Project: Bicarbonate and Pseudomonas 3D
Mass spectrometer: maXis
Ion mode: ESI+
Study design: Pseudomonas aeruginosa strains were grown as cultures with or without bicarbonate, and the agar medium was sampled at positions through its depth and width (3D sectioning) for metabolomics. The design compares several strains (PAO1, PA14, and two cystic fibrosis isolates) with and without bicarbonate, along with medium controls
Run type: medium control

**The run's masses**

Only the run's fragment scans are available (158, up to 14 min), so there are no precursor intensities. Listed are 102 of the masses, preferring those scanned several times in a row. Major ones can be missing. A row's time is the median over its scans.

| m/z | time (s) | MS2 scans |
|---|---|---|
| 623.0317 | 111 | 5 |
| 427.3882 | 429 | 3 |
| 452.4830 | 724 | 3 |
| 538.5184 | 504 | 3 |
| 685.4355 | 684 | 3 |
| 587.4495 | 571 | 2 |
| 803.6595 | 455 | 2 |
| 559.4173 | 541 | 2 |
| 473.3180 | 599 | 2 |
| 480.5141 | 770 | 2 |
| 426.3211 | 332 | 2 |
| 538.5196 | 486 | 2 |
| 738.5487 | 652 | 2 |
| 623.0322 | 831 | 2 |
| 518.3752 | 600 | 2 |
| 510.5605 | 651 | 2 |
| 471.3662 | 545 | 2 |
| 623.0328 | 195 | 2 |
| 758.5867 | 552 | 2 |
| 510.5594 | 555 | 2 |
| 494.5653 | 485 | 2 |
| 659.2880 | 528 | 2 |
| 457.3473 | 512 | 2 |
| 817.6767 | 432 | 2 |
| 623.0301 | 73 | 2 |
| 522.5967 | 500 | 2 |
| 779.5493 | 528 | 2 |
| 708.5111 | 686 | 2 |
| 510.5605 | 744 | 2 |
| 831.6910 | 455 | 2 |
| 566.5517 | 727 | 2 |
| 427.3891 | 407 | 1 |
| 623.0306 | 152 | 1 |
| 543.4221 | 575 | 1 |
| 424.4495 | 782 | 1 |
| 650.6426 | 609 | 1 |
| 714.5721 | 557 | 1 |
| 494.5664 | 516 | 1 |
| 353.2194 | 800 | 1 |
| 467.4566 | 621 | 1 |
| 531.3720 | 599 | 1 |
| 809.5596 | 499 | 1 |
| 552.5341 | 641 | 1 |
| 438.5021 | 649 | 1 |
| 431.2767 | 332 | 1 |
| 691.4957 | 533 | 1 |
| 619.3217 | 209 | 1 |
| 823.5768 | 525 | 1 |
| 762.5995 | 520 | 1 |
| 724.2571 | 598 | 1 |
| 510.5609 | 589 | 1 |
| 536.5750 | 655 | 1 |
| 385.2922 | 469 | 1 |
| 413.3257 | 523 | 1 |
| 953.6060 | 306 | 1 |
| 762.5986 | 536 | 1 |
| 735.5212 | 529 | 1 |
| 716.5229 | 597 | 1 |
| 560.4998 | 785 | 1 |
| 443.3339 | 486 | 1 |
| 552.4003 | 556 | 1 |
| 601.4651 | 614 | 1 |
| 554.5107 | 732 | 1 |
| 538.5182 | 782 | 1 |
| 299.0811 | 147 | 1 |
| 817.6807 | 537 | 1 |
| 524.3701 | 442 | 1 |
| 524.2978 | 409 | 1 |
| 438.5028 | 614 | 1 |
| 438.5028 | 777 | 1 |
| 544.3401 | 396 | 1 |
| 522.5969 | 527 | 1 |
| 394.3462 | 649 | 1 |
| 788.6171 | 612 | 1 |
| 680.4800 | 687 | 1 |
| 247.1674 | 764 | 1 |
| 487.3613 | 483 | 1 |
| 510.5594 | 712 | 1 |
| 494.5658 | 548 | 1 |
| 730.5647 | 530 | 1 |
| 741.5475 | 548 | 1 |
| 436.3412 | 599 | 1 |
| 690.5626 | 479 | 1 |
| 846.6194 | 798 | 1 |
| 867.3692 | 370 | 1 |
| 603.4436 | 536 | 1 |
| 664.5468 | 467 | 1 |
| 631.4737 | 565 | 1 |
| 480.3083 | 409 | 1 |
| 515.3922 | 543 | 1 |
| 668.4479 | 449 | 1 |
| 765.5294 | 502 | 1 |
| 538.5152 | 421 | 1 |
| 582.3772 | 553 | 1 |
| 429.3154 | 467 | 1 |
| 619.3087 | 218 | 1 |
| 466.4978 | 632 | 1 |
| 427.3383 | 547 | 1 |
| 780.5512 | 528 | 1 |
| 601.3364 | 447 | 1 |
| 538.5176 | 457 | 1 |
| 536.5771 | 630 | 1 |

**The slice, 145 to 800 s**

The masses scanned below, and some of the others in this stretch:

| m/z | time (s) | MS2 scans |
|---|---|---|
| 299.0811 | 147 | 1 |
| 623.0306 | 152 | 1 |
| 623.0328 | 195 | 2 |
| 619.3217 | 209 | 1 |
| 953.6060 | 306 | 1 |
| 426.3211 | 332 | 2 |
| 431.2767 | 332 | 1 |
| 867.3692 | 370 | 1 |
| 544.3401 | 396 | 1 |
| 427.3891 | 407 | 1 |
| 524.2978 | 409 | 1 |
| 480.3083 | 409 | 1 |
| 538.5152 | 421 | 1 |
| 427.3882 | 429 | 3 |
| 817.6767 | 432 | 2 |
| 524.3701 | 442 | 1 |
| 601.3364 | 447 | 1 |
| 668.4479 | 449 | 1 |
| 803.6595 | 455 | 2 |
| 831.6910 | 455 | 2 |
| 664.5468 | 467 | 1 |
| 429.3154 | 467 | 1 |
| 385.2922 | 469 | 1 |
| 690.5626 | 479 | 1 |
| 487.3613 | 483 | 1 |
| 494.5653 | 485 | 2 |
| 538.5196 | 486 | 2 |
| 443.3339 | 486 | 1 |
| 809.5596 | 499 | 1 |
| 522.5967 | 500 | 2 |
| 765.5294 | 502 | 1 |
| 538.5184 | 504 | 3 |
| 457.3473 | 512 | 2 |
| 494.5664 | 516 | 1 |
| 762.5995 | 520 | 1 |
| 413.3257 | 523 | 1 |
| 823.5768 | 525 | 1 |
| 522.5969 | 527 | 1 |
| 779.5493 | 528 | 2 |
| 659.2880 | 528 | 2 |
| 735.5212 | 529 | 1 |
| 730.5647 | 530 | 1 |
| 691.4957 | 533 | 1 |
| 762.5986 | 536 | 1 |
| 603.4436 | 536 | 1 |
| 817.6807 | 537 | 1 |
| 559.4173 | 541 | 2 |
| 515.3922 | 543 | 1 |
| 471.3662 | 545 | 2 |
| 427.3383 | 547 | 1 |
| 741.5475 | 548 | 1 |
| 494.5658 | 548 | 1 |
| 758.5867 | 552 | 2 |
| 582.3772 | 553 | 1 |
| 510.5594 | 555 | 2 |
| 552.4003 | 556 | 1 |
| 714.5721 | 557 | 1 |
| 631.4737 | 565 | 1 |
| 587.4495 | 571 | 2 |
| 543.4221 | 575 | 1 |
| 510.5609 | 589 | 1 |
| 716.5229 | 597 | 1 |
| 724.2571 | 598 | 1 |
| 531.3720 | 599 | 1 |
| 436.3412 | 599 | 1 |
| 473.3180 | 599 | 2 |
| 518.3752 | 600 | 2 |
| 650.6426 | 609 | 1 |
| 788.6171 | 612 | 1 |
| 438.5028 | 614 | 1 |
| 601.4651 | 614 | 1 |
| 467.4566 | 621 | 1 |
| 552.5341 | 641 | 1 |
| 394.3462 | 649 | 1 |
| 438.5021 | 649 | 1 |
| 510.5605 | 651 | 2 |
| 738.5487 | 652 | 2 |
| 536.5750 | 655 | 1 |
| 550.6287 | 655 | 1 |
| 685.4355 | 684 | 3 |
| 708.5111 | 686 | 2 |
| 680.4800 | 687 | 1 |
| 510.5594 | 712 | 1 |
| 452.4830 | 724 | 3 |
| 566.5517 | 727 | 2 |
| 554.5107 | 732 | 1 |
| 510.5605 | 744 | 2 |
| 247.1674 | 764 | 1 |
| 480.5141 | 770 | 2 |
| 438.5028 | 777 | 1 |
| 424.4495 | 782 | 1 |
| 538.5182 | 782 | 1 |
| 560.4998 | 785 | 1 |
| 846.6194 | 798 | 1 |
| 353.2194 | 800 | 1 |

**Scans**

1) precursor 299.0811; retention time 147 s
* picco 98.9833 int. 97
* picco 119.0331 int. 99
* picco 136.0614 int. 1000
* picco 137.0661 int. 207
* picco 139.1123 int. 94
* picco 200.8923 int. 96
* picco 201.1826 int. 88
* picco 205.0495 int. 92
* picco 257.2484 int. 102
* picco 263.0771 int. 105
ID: Tentative composition C11H15N4O4S+.
Annotated peaks: 263.0771 C11H11N4O4+; 139.1123 C9H15O+; 136.0614 C4H10NO4+; 119.0331 C4H7O4+

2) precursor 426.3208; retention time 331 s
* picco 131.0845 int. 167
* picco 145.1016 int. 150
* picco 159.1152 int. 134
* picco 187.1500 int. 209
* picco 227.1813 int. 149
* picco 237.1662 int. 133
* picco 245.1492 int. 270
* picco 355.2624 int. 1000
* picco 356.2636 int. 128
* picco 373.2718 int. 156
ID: Tentatively cholic acid, CC(CCC(=O)O)C1CCC2C3C(O)CC4CC(O)CCC4(C)C3CC(O)C12C or a related isomer (C24H40O5, [M+NH4]+).
Annotated peaks: 373.2718 C24H37O3+ (loss of 2 H2O + NH3); 355.2624 C24H35O2+; 145.1016 C11H13+; 131.0845 C10H11+
Possible structures for C24H40O5 [M+NH4]+ (probability): cholic acid, CC(CCC(=O)O)C1CCC2C3C(O)CC4CC(O)CCC4(C)C3CC(O)C12C 6%; 1beta,3alpha,7alpha-Trihydroxy-5beta-cholan-24-oic Acid, CC(CCC(=O)O)C1CCC2C3C(O)CC4CC(O)CC(O)C4(C)C3CCC12C 5%; avicholic acid, CC(CCC(=O)O)C1C(O)CC2C3C(O)CC4CC(O)CCC4(C)C3CCC21C 3%; not listed 86%

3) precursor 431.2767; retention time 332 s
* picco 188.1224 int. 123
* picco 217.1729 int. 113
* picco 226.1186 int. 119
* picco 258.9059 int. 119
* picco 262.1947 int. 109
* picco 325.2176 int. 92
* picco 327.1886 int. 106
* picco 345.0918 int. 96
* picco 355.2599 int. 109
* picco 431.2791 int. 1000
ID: Comes out with scan 2, and the two masses fit one molecule, C24H40O5, as [M+NH4]+ there and [M+Na]+ here. The ion is then C24H40NaO5+.

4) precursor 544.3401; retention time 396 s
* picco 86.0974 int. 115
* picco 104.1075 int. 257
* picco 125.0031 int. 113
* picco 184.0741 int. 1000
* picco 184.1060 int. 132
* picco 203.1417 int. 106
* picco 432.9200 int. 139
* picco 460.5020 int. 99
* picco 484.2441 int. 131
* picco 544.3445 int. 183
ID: C28H51NO7P+; most likely C28H50NO7P as [M+H]+. No structure assigned.
Annotated peaks: 544.3445 precursor; 203.1417 C14H19O+; 104.1075 C5H14NO+; 86.0974 C5H12N+

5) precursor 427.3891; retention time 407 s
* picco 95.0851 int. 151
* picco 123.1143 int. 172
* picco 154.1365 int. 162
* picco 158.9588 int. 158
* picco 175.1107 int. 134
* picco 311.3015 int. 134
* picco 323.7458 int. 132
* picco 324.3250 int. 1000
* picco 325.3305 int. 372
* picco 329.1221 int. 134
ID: C25H51N2O3+; most likely C25H50N2O3 as [M+H]+. No structure assigned. Much of the strong signal is not assigned to this ion.

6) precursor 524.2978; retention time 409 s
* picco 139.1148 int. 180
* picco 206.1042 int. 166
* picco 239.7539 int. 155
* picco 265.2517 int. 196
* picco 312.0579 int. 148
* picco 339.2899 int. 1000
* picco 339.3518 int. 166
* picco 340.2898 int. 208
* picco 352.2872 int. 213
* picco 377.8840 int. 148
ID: Tentatively the lipid LPS 18:1 (C24H46NO9P, [M+H]+).
Annotated peaks: 339.2899 C21H39O3+; 265.2517 C18H33O+

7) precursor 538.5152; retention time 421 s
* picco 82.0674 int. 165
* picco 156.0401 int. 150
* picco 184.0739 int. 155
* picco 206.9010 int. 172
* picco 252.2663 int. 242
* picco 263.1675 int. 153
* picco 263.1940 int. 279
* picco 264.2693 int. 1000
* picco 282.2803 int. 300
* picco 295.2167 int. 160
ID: Tentative composition C34H68NO3+. A better scan would help confirm this. Much of the strong signal is not assigned to this ion.

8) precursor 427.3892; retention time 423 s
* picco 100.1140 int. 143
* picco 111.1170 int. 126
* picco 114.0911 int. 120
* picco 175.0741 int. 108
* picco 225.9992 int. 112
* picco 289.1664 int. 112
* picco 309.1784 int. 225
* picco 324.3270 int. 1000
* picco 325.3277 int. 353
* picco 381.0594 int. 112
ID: Tentative composition C25H51N2O3+. A better scan would help confirm this.

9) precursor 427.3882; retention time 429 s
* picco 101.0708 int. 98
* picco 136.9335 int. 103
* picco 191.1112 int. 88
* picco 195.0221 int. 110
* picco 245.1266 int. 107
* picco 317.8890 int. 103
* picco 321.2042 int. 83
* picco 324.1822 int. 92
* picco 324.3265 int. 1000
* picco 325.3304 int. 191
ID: C25H51N2O3+; most likely C25H50N2O3 as [M+H]+. No structure assigned. A better scan would help confirm this.
Annotated peaks: 324.3265 C21H42NO+; 101.0708 C4H9N2O+
Possible structures for C25H50N2O3 [M+H]+ (probability): carboxymethyl-dimethyl-[3-(octadecanoylamino)propyl]azanium, CCCCCCCCCCCCCCCCCC(=O)NCCC[N+](C)(C)CC(=O)[O-] 36%; CC(C)CCCCCCCCCCCCCCC(=O)NCCC[N+](C)(C)CC(=O)[O-] 13%; not listed 51%

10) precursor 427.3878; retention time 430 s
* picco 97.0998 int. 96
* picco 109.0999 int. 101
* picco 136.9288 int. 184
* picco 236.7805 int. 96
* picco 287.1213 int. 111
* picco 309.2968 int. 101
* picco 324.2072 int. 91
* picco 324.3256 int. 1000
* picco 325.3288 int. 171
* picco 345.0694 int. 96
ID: C25H51N2O3+; most likely C25H50N2O3 as [M+H]+. No structure assigned.
Annotated peaks: 324.3256 C21H42NO+; 109.0999 C8H13+; 97.0998 C7H13+
Possible structures for C25H50N2O3 [M+H]+ (probability): carboxymethyl-dimethyl-[3-(octadecanoylamino)propyl]azanium, CCCCCCCCCCCCCCCCCC(=O)NCCC[N+](C)(C)CC(=O)[O-] 38%; CC(C)CCCCCCCCCCCCCCC(=O)NCCC[N+](C)(C)CC(=O)[O-] 7%; not listed 55%

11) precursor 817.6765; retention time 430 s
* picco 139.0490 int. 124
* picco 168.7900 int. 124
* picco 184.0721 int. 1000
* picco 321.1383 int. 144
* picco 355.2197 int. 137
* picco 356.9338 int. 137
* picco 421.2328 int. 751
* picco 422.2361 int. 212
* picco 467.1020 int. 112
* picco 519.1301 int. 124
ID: Tentative composition C46H94N2O7P+. A better scan would help confirm this.

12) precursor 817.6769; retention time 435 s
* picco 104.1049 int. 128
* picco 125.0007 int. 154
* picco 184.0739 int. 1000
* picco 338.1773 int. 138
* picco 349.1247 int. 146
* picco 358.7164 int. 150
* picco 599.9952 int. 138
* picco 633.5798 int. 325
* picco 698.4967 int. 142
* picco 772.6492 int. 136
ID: Tentative composition C46H94N2O7P+.

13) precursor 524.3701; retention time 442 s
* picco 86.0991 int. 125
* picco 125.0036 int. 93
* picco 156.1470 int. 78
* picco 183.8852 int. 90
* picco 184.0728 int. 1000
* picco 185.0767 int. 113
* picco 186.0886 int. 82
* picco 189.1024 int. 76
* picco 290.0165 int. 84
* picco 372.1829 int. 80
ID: Ion formula C26H55NO7P+; adduct and structure open.
Annotated peaks: 186.0886 C5H17NO4P+; 184.0728 C5H15NO4P+

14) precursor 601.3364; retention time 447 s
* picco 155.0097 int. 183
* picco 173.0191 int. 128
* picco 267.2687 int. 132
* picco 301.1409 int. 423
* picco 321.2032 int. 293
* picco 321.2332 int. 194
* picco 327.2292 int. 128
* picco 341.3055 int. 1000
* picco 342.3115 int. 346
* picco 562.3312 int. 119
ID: Tentatively the lipid LPI 18:0 (C27H53O12P, [M+H]+).
Annotated peaks: 341.3055 C21H41O3+; 321.2032 C19H29O4+; 267.2687 C18H35O+; 155.0097 C3H8O5P+

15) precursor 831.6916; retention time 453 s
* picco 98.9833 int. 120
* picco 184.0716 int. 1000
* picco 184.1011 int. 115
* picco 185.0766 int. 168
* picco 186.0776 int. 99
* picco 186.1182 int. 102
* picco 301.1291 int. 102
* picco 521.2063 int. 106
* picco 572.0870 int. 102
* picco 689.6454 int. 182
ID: Tentative composition C47H96N2O7P+.
Annotated peaks: 184.0716 C5H15NO4P+; 98.9833 H4O4P+

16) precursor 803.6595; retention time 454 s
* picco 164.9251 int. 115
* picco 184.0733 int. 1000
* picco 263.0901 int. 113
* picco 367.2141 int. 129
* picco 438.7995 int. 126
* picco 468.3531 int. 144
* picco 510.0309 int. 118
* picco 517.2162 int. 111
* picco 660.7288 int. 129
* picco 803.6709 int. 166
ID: Tentative composition C45H92N2O7P+. A better scan would help confirm this.

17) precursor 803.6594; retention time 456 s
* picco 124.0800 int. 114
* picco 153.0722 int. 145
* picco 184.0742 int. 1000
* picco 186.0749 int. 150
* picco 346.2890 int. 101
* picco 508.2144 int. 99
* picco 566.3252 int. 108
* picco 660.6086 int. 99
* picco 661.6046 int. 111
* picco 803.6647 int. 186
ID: Tentative composition C45H92N2O7P+.
Annotated peaks: 803.6647 precursor; 186.0749 C8H12NO4+

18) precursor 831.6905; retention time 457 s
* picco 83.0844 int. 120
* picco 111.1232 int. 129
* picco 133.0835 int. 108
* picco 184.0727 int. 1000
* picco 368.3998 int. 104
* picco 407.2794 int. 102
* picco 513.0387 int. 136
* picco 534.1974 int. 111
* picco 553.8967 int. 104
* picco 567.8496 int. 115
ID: Tentative composition C47H96N2O7P+.
Annotated peaks: 184.0727 C5H15NO4P+; 83.0844 C6H11+

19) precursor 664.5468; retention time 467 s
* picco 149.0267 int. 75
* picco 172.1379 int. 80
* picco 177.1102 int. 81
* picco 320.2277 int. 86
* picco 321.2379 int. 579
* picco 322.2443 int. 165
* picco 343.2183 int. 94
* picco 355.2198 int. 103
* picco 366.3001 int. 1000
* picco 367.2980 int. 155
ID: Tentative composition C40H74NO6+. A better scan would help confirm this. Much of the strong signal is not assigned to this ion.

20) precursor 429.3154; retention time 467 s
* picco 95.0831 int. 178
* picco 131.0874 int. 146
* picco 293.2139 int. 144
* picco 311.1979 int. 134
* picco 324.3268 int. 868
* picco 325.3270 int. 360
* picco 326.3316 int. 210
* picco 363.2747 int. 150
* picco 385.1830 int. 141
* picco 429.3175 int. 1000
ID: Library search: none. No formula scored well.

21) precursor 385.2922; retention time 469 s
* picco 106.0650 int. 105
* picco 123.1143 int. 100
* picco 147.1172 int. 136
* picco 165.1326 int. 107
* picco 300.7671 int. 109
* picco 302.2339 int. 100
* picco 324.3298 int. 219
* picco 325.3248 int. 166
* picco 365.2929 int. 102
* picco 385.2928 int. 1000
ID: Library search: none. No formula scored well. Fragments with one fitting formula: 147.1172 C11H15+, 106.0650 C7H8N+.

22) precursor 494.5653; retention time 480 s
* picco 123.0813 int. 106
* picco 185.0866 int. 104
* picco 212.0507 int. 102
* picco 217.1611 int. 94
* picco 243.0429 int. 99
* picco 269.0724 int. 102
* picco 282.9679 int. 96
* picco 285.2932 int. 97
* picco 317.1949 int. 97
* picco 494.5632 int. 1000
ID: Tentative composition C34H72N+.

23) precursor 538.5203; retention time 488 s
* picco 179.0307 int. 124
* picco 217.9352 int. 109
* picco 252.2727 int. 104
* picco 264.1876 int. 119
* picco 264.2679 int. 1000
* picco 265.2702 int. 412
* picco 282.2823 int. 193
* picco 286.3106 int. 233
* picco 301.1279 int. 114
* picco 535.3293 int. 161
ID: Likely the lipid Cer 34:1;O2 (C34H67NO3, [M+H]+).

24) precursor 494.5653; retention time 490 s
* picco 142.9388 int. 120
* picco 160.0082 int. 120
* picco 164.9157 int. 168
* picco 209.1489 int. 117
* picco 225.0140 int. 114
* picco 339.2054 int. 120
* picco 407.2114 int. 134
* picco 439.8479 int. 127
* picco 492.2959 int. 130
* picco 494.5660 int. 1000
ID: Tentative composition C34H72N+. A better scan would help confirm this. Much of the strong signal is not assigned to this ion.

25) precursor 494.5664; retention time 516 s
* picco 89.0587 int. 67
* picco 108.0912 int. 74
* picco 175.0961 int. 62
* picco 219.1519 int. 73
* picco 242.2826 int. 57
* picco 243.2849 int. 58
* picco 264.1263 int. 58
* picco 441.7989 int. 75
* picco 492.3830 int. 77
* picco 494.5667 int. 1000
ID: Tentative composition C34H72N+.

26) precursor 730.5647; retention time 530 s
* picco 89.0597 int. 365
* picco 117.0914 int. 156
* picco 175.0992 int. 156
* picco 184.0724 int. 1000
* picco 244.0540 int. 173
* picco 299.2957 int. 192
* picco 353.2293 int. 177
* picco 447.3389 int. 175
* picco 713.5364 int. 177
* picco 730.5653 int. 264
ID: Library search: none. No formula scored well. Losses from the precursor: NH3 to 713.5364. Fragments with one fitting formula: 89.0597 C4H9O2+. Possible markers: 89.0597 (polyethylene glycol unit).

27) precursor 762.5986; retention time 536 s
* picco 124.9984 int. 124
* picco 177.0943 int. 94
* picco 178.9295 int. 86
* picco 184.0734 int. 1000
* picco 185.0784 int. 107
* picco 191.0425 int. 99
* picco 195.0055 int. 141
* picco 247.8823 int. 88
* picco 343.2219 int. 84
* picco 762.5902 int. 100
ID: PC 34:0, C42H84NO8P, [M+H]+; phosphatidylcholine by its class-specific fragments.
Annotated peaks: 343.2219 C15H36O6P+; 195.0055 C5H8O6P+; 184.0734 C5H15NO4P+; 124.9984 C2H6O4P+

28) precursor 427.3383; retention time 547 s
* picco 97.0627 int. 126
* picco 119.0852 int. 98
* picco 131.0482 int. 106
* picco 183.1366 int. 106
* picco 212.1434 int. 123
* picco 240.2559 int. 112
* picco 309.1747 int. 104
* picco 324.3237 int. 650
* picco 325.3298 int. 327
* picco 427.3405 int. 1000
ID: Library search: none. No formula scored well. Fragments with one fitting formula: 119.0852 C9H11+.

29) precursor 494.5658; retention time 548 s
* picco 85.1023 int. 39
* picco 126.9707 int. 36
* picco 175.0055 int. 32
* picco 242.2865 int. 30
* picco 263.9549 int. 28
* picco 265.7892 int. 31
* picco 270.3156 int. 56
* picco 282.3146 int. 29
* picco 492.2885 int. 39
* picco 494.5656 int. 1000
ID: Tentative composition C34H72N+.

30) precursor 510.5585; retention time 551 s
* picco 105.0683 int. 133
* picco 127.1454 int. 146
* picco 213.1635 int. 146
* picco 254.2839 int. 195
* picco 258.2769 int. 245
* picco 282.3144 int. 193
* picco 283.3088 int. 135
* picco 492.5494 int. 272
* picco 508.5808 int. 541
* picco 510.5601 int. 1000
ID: Tentative composition C34H72NO+. A better scan would help confirm this. Much of the strong signal is not assigned to this ion.

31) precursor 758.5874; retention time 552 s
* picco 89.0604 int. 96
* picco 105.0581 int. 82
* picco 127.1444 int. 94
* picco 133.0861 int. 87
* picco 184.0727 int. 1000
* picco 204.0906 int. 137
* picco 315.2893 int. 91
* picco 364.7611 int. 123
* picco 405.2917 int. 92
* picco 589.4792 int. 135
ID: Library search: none. No formula scored well. Fragments with one fitting formula: 89.0604 C4H9O2+.

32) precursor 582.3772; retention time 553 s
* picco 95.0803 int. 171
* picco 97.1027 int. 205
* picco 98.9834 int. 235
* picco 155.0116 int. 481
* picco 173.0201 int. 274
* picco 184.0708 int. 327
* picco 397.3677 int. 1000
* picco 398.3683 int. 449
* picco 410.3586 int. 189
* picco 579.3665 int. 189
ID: Tentatively the lipid PS O-22:0 (C28H56NO9P, [M+H]+).
Annotated peaks: 397.3677 C25H49O3+; 173.0201 C3H10O6P+; 98.9834 H4O4P+

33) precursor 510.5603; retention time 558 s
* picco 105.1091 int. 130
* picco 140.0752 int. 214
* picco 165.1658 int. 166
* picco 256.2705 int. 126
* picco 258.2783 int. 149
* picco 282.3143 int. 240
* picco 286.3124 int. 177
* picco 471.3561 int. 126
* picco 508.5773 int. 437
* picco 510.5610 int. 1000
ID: Tentative composition C34H72NO+. A better scan would help confirm this. Much of the strong signal is not assigned to this ion.

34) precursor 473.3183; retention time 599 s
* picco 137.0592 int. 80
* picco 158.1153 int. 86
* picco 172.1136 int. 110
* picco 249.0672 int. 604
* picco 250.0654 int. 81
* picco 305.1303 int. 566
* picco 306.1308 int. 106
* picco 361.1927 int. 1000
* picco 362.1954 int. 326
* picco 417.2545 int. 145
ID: C29H46O3P+; most likely C29H45O3P as [M+H]+. No structure assigned.
Annotated peaks: 417.2545 C25H38O3P+ (loss of C4H8); 361.1927 C21H30O3P+; 305.1303 C17H22O3P+; 249.0672 C13H14O3P+
Possible structures for C29H45O3P [M+H]+ (probability): CC(C)(C)c1ccc(OP(C)(=O)Oc2ccc(C(C)(C)C)cc2C(C)(C)C)c(C(C)(C)C)c1 25%; bis(2,4-ditert-butylphenyl) methyl phosphite, COP(Oc1ccc(C(C)(C)C)cc1C(C)(C)C)Oc1ccc(C(C)(C)C)cc1C(C)(C)C 14%; Cc1cc(C(C)(C)C)c(OP(O)Oc2ccc(C(C)(C)C)cc2C(C)(C)C)c(C(C)(C)C)c1 11%; not listed 50%

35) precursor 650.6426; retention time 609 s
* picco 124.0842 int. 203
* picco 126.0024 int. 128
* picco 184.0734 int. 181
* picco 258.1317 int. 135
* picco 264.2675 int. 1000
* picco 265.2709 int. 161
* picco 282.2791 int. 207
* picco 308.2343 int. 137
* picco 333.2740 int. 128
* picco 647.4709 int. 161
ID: The fragments point to ceramide: Cer 18:1;O2/24:0, C42H83NO3, [M+H]+. Double-bond positions are not determined.
Annotated peaks: 282.2791 C18H36NO+; 264.2675 C18H34N+

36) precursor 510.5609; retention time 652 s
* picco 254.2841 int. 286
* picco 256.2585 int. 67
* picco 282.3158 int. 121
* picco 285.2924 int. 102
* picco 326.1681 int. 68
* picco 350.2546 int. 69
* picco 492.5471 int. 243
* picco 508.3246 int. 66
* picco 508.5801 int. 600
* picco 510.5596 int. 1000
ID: Tentative composition C34H72NO+.

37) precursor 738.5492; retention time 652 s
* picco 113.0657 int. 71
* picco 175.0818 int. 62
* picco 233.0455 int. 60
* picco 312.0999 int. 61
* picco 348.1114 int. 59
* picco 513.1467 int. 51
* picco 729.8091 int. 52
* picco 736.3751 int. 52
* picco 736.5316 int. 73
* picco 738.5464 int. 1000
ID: Tentative composition C40H77NNaO9+. Another ion of the same compound would help confirm this.

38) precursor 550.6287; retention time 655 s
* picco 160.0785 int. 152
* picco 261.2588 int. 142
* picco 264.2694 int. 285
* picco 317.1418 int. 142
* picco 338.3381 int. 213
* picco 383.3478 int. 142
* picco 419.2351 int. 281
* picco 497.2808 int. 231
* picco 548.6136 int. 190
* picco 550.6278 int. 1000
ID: Tentative composition C38H80N+. Much of the strong signal is not assigned to this ion.

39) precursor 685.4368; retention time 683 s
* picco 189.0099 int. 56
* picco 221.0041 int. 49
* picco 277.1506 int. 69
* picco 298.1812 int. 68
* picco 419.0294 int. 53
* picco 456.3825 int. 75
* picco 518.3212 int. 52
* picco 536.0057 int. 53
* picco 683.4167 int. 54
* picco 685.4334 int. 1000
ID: Tentative composition C42H63NaO4P+. Another ion of the same compound would help confirm this.

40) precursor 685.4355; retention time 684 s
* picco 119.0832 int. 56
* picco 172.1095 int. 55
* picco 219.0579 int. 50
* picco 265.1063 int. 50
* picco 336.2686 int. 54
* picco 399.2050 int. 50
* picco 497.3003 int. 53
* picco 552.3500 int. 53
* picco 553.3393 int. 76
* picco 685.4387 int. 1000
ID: Tentative composition C42H63NaO4P+. Another ion of the same compound would help confirm this.

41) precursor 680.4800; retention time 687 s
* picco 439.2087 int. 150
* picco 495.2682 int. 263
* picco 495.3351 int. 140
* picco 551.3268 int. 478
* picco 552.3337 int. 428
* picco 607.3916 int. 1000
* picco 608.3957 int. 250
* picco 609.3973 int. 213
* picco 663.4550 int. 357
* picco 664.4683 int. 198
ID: Tentatively Tris(2,4-di-tert-butylphenyl)phosphate, CC(C)(C)c1ccc(OP(=O)(Oc2ccc(C(C)(C)C)cc2C(C)(C)C)Oc2ccc(C(C)(C)C)cc2C(C)(C)C)c(C(C)(C)C)c1 or a related isomer (C42H63O4P, [M+NH4]+).
Annotated peaks: 663.4550 C42H64O4P+ (loss of NH3); 607.3916 C38H56O4P+ (loss of C4H11N); 552.3337 C34H49O4P+•; 551.3268 C34H48O4P+; 495.2682 C30H40O4P+
Possible structures for C42H63O4P [M+NH4]+ (probability): Tris(2,4-di-tert-butylphenyl)phosphate, CC(C)(C)c1ccc(OP(=O)(Oc2ccc(C(C)(C)C)cc2C(C)(C)C)Oc2ccc(C(C)(C)C)cc2C(C)(C)C)c(C(C)(C)C)c1 43%; not listed 57%

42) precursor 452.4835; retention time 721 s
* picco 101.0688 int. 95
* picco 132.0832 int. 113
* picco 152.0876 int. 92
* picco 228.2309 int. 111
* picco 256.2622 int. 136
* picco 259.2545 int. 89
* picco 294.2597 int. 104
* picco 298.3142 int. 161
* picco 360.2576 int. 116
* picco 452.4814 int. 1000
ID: Tentative composition C30H62NO+. A better scan would help confirm this.

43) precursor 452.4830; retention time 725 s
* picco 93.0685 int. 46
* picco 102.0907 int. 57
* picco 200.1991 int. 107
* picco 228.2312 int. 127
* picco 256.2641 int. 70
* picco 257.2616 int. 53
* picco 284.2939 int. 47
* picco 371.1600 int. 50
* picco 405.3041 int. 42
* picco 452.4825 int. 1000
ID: Tentative composition C30H62NO+.

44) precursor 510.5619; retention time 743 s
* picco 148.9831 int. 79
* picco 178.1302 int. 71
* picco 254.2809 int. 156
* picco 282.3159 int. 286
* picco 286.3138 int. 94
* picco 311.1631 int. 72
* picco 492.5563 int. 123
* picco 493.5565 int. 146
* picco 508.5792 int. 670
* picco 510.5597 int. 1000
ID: Tentative composition C34H72NO+.

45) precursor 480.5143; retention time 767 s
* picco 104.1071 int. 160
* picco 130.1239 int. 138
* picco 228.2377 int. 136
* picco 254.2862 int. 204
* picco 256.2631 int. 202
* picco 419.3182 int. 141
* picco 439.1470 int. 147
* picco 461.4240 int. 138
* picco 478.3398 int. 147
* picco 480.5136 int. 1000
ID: Tentative composition C32H66NO+. Much of the strong signal is not assigned to this ion.

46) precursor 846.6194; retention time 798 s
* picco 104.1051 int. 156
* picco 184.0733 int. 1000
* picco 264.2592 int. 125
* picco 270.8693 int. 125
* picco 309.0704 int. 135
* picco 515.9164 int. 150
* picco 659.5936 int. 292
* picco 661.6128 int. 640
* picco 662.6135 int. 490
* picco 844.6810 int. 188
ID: Lipid: PS 40:1 (C46H88NO10P, [M+H]+).
Annotated peaks: 661.6128 C43H81O4+; 659.5936 C43H79O4+

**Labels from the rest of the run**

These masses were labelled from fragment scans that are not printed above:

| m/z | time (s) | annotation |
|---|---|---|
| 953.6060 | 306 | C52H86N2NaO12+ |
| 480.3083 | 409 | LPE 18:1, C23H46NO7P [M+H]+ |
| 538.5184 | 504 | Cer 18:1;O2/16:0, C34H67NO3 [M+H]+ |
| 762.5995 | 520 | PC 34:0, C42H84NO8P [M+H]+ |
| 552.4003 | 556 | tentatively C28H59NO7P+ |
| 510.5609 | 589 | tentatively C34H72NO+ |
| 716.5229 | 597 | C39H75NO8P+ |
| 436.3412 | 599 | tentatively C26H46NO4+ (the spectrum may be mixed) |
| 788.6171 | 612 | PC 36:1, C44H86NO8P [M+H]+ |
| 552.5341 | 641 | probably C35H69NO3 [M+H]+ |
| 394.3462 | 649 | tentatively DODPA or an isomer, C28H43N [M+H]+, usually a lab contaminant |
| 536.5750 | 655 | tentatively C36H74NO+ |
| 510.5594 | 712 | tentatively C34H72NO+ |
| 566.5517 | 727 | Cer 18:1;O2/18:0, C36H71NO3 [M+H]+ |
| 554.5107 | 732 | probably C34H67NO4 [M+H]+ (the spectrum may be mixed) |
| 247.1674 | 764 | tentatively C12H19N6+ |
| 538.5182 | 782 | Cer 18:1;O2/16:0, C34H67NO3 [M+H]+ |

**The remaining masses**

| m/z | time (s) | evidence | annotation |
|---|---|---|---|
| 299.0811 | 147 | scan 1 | tentatively C11H15N4O4S+ |
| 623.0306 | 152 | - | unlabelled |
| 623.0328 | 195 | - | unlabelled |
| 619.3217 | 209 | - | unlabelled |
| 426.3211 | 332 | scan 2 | tentatively cholic acid or an isomer, C24H40O5 [M+NH4]+ |
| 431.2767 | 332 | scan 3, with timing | probably [M+Na]+ of the molecule that gives 426.3211 (tentatively cholic acid or an isomer) |
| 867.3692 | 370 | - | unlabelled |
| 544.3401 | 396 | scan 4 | probably C28H50NO7P [M+H]+ |
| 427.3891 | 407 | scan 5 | probably C25H50N2O3 [M+H]+ (the spectrum may be mixed) |
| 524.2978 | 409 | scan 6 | tentatively LPS 18:1, C24H46NO9P [M+H]+ |
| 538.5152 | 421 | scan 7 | tentatively C34H68NO3+ (the spectrum may be mixed) |
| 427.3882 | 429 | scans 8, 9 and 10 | probably C25H50N2O3 [M+H]+ |
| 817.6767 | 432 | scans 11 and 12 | tentatively C46H94N2O7P+ |
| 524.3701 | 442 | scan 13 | C26H55NO7P+ |
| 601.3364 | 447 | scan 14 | tentatively LPI 18:0, C27H53O12P [M+H]+ |
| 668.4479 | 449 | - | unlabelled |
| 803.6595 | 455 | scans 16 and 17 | tentatively C45H92N2O7P+ |
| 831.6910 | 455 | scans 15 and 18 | tentatively C47H96N2O7P+ |
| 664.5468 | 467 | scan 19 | tentatively C40H74NO6+ (the spectrum may be mixed) |
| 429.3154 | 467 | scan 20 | unlabelled |
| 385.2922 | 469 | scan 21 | unlabelled |
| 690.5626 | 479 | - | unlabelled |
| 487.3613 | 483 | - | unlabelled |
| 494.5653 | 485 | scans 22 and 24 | tentatively C34H72N+ |
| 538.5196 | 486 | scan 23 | likely Cer 34:1;O2, C34H67NO3 [M+H]+ |
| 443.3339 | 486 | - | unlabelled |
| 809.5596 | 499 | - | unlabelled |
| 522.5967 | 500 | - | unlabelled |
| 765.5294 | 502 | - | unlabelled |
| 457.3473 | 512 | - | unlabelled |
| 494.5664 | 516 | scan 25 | tentatively C34H72N+ |
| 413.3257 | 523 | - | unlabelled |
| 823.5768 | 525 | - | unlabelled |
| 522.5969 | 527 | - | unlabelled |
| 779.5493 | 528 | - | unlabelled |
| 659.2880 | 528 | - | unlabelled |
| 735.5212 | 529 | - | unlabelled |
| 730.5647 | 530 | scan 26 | unlabelled |
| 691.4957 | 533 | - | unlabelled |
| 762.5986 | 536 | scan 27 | PC 34:0, C42H84NO8P [M+H]+ |
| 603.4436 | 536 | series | likely a PEG-type polymer or detergent, in a series 44.026 Da apart in neutral mass |
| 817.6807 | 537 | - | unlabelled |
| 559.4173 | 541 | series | likely a PEG-type polymer or detergent, in a series 44.026 Da apart in neutral mass |
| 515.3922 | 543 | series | likely a PEG-type polymer or detergent, in a series 44.026 Da apart in neutral mass |
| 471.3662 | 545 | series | likely a PEG-type polymer or detergent, in a series 44.026 Da apart in neutral mass |
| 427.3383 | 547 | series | likely a PEG-type polymer or detergent, in a series 44.026 Da apart in neutral mass |
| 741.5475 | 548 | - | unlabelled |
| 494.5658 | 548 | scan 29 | tentatively C34H72N+ |
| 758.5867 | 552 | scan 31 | unlabelled |
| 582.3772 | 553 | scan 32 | tentatively PS O-22:0, C28H56NO9P [M+H]+ |
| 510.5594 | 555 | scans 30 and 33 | tentatively C34H72NO+ (the spectrum may be mixed) |
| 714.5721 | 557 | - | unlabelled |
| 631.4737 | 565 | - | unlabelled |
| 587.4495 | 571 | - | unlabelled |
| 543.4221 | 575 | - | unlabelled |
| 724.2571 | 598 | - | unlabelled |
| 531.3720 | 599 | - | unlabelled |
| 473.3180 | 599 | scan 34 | probably C29H45O3P [M+H]+ |
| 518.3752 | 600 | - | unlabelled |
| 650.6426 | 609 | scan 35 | Cer 18:1;O2/24:0, C42H83NO3 [M+H]+ |
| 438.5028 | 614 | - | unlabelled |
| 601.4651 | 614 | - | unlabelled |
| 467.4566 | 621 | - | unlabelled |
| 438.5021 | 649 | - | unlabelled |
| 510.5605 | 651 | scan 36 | tentatively C34H72NO+ |
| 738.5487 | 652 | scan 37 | tentatively C40H77NNaO9+ |
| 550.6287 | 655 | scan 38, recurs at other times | tentatively C38H80N+ (the spectrum may be mixed) (perhaps background, or a peak's tail) |
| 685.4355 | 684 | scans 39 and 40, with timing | probably [M+Na]+ of the molecule that gives 680.4800 (tentatively Tris(2,4-di-tert-butylphenyl)phosphate or an isomer), usually a lab contaminant |
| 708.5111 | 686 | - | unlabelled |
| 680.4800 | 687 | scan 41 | tentatively Tris(2,4-di-tert-butylphenyl)phosphate or an isomer, C42H63O4P [M+NH4]+, usually a lab contaminant |
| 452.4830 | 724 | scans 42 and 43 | tentatively C30H62NO+ |
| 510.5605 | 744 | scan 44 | tentatively C34H72NO+ |
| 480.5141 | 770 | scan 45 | tentatively C32H66NO+ (the spectrum may be mixed) |
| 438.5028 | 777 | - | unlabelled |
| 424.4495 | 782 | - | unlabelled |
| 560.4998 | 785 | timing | probably [M+Na]+ of the molecule that gives 538.5182 (Cer 18:1;O2/16:0) |
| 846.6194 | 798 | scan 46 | PS 40:1, C46H88NO10P [M+H]+ |
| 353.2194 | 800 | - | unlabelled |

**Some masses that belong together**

- At 332 s, 2 masses probably come from one molecule, tentatively cholic acid or an isomer (C24H40O5): 426.3211 [M+NH4]+ and 431.2767 [M+Na]+.
- At 687 s, 2 masses probably come from one molecule, tentatively Tris(2,4-di-tert-butylphenyl)phosphate or an isomer (C42H63O4P), usually a lab contaminant: 680.4800 [M+NH4]+ and 685.4355 [M+Na]+.
- At 782 s, 2 masses probably come from one molecule, Cer 18:1;O2/16:0 (C34H67NO3): 538.5182 [M+H]+ and 560.4998 [M+Na]+.